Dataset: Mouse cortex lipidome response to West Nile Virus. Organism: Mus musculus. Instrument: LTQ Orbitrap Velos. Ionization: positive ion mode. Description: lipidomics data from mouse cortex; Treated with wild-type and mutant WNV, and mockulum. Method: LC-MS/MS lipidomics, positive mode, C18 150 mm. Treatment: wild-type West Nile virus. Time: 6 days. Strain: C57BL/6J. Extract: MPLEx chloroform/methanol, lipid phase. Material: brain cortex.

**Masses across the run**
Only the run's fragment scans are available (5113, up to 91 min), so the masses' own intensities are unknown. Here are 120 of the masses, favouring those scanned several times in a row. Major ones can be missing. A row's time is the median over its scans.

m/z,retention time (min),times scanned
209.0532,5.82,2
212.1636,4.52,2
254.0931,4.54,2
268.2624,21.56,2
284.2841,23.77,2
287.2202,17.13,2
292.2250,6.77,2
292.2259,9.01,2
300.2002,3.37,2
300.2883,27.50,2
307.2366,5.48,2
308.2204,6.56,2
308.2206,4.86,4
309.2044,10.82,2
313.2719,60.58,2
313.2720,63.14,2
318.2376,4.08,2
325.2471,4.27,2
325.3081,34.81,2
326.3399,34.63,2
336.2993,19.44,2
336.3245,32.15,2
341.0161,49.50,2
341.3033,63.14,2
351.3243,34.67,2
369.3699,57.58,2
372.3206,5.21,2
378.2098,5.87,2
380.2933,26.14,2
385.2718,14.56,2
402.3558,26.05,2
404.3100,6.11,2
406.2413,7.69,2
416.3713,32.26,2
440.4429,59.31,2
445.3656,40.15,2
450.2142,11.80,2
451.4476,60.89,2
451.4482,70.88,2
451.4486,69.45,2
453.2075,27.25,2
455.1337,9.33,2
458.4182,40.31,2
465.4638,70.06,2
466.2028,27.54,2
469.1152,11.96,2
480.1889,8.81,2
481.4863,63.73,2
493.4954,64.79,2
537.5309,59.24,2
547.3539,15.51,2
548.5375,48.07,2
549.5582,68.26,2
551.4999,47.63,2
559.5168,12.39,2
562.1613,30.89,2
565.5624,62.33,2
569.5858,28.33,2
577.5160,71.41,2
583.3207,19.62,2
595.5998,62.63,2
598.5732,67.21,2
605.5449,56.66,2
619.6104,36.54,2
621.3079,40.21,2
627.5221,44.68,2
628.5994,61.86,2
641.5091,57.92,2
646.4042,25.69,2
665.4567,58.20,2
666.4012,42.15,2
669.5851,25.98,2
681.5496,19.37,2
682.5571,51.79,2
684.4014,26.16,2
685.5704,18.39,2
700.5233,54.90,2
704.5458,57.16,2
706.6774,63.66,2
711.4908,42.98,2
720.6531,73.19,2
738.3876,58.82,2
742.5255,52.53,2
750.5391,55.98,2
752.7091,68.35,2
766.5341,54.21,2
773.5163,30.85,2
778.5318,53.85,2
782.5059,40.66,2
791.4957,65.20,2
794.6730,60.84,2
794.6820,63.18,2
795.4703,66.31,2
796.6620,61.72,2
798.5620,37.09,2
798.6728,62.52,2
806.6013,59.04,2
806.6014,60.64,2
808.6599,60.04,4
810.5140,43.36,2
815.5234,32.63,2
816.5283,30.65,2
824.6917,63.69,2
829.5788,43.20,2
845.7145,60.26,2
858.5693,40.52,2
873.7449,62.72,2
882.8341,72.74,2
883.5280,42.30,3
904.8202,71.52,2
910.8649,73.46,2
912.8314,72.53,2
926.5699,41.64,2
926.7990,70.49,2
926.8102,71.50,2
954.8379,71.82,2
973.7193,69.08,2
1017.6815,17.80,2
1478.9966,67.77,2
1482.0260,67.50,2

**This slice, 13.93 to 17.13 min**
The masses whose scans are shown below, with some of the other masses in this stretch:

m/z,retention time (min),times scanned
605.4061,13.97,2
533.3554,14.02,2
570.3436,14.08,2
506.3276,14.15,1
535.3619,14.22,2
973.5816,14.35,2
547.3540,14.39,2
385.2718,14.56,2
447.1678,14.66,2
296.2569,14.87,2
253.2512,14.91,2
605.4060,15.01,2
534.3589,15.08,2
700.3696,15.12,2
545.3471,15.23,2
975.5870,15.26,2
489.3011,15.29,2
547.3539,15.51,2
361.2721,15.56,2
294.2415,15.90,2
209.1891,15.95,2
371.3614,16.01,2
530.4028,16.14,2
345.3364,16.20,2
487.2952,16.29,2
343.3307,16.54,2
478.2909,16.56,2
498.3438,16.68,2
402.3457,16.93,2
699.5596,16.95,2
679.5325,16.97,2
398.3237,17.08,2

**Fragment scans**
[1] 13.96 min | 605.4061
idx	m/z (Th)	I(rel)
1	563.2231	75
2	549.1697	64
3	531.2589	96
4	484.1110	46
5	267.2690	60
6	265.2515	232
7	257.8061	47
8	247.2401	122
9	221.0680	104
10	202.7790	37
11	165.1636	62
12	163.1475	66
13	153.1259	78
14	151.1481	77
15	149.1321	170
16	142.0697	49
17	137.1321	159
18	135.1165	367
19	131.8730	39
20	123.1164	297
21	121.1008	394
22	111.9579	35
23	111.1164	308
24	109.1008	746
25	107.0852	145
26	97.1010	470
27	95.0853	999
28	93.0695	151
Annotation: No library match. No confident formula. Small ions: 165.1636 C12H21+, 163.1475 C12H19+, 151.1481 C11H19+, 149.1321 C11H17+, 137.1321 C10H17+, 135.1165 C10H15+, 123.1164 C9H15+, 121.1008 C9H13+, 111.1164 C8H15+, 109.1008 C8H13+, 107.0852 C8H11+, 97.1010 C7H13+, 95.0853 C7H11+, 93.0695 C7H9+.

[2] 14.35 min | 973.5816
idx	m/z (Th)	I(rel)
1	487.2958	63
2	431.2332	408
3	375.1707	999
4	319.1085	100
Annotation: Tentative composition C58H87O8P2+.
Annotated peaks: 375.1707 = C21H28O4P+; 319.1085 = C17H20O4P+

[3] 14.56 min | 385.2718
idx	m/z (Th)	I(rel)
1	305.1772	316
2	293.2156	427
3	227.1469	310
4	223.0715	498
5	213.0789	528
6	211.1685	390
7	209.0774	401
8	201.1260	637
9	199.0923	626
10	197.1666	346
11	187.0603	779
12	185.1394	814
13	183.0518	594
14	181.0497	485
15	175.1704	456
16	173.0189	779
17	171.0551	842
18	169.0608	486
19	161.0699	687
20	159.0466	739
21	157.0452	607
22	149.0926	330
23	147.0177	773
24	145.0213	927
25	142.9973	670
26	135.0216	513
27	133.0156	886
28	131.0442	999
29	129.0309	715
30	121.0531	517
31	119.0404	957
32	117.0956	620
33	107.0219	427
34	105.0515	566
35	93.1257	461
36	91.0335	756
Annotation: Ion formula C25H37O3+; adduct and structure open. This scan alone may not settle the call. Some main peaks are unassigned, so the spectrum may be mixed.

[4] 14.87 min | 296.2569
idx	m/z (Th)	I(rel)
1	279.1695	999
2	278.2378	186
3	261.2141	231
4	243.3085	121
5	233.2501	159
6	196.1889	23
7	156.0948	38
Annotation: Tentative composition C18H34NO2+. Some main peaks are unassigned, so the spectrum may be mixed.

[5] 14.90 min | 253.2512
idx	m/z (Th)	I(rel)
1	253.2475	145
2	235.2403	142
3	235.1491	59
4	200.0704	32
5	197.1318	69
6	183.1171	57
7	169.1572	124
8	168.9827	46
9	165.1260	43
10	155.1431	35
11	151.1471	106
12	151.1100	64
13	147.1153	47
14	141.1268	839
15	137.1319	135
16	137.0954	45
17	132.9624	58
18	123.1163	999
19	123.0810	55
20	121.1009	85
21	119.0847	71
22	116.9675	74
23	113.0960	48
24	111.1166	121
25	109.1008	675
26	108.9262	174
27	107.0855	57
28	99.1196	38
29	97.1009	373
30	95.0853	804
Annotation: Ion formula C17H33O+; adduct and structure open.
Annotated peaks: 151.1471 = C11H19+ (loss of C6H14O); 141.1268 = C9H17O+ (loss of C8H16); 137.1319 = C10H17+ (loss of C7H16O); 123.1163 = C9H15+ (loss of C8H18O); 121.1009 = C9H13+; 113.0960 = C7H13O+ (loss of C10H20); 111.1166 = C8H15+ (loss of C9H18O); 109.1008 = C8H13+ (loss of C9H20O); 107.0855 = C8H11+; 97.1009 = C7H13+ (loss of C10H20O); 95.0853 = C7H11+ (loss of C10H22O)

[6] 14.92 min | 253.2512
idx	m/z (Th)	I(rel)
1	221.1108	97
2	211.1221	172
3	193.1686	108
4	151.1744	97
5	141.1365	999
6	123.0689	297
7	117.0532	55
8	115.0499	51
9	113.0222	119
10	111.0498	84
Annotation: Ion formula C17H33O+; adduct and structure open. This scan alone may not settle the call. Some main peaks are unassigned, so the spectrum may be mixed.

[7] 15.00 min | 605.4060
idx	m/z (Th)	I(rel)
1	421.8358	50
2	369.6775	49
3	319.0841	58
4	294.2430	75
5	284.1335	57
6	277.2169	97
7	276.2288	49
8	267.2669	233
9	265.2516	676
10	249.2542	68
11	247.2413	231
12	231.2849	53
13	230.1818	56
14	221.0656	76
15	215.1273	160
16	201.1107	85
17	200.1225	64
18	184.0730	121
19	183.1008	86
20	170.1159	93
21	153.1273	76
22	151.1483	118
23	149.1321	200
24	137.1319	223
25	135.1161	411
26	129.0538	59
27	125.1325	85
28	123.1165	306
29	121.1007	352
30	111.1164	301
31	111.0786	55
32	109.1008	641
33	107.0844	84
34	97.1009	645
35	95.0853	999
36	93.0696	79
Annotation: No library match. Candidate ion formulas, none certain: C32H61O8S+ 0.39. Small ions: 153.1273 C10H17O+, 151.1483 C11H19+, 149.1321 C11H17+, 137.1319 C10H17+, 135.1161 C10H15+, 125.1325 C9H17+, 123.1165 C9H15+, 121.1007 C9H13+, 111.1164 C8H15+, 109.1008 C8H13+, 97.1009 C7H13+, 95.0853 C7H11+, 93.0696 C7H9+.

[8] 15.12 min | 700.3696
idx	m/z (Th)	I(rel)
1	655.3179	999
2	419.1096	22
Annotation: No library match. No confident formula.

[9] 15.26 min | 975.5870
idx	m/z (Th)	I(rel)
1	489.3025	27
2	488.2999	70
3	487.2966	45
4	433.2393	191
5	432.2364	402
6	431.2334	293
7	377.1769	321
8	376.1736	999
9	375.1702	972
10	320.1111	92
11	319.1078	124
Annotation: Tentative composition C58H87O8P2+. The selected precursor is its M+2 isotope peak.

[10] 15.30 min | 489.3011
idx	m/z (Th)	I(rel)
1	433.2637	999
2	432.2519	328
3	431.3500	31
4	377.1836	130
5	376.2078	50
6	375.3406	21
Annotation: Tentative composition C29H44O4P+. The selected precursor is its M+2 isotope peak.

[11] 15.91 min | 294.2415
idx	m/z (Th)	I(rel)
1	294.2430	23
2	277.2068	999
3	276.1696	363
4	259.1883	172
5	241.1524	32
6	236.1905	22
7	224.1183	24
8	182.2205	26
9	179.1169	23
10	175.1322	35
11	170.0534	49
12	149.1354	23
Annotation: Tentative composition C18H32NO2+. Some main peaks are unassigned, so the spectrum may be mixed.

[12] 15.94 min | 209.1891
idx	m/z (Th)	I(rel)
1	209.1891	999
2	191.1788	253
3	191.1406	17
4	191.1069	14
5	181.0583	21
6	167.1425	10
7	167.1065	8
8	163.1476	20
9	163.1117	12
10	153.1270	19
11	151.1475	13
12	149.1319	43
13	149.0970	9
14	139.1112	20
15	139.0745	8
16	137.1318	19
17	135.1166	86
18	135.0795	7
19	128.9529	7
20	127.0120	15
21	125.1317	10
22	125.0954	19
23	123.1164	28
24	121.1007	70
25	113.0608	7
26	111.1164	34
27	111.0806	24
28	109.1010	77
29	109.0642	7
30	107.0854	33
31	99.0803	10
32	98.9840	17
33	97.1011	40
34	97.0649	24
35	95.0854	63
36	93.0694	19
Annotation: Ion formula C14H25O+; adduct and structure open.
Annotated peaks: 209.1891 = precursor; 191.1788 = C14H23+ (loss of H2O); 163.1476 = C12H19+ (loss of C2H6O); 153.1270 = C10H17O+ (loss of C4H8); 151.1475 = C11H19+ (loss of C3H6O); 149.1319 = C11H17+ (loss of C3H8O); 139.1112 = C9H15O+ (loss of C5H10); 137.1318 = C10H17+ (loss of C4H8O); 135.1166 = C10H15+ (loss of C4H10O); 125.0954 = C8H13O+ (loss of C6H12); 123.1164 = C9H15+ (loss of C5H10O); 121.1007 = C9H13+ (loss of C5H12O); 111.1164 = C8H15+ (loss of C6H10O); 111.0806 = C7H11O+ (loss of C7H14); 109.1010 = C8H13+ (loss of C6H12O); 107.0854 = C8H11+ (loss of C6H14O); 99.0803 = C6H11O+ (loss of C8H14); 97.1011 = C7H13+ (loss of C7H12O); 97.0649 = C6H9O+ (loss of C8H16); 95.0854 = C7H11+ (loss of C7H14O); 93.0694 = C7H9+ (loss of C7H16O)

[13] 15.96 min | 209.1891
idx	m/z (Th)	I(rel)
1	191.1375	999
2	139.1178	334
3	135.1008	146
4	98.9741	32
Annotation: Ion formula C14H25O+; adduct and structure open. This scan alone may not settle the call. Some main peaks are unassigned, so the spectrum may be mixed.

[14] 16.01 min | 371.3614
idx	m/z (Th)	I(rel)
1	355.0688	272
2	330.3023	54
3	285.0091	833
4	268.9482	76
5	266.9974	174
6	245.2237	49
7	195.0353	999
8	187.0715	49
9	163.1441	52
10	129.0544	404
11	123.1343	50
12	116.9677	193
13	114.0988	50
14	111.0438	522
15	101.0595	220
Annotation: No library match. No confident formula. Small ions: 163.1441 C7H19N2O2+, 129.0544 C6H9O3+, 111.0438 C6H7O2+, 101.0595 C5H9O2+.

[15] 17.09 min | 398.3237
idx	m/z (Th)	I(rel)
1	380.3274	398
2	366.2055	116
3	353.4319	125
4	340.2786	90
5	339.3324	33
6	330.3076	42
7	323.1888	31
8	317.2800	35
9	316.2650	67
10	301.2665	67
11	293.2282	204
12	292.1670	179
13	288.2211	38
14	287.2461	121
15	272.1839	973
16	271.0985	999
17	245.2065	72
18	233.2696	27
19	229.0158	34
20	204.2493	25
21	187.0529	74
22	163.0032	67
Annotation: Tentative composition C23H44NO4+. This scan alone may not settle the call.

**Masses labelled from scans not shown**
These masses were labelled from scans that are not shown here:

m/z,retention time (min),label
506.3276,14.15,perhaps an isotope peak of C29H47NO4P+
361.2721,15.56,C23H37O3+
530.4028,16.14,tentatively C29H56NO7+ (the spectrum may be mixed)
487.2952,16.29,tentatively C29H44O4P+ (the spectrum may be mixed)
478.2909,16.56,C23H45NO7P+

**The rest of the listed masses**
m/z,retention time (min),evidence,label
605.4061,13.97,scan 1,unknown
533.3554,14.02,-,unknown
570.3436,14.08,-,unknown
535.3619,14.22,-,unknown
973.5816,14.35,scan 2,tentatively C58H87O8P2+
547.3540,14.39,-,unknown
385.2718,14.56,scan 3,probably C25H37O3+ (the spectrum may be mixed)
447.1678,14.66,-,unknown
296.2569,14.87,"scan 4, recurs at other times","tentatively C18H34NO2+ (the spectrum may be mixed) (perhaps background, or a peak's tail)"
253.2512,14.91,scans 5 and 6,C17H33O+
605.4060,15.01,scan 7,unknown
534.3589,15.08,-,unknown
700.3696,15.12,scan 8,unknown
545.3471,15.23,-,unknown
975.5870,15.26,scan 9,perhaps an isotope peak of C58H87O8P2+
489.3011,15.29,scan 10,perhaps an isotope peak of C29H44O4P+
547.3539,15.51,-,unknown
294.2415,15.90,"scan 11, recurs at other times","tentatively C18H32NO2+ (the spectrum may be mixed) (perhaps background, or a peak's tail)"
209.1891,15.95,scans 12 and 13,C14H25O+
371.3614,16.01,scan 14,unknown
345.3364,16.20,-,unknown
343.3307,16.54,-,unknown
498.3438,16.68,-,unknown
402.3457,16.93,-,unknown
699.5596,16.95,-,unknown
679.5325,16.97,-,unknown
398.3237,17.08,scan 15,tentatively C23H44NO4+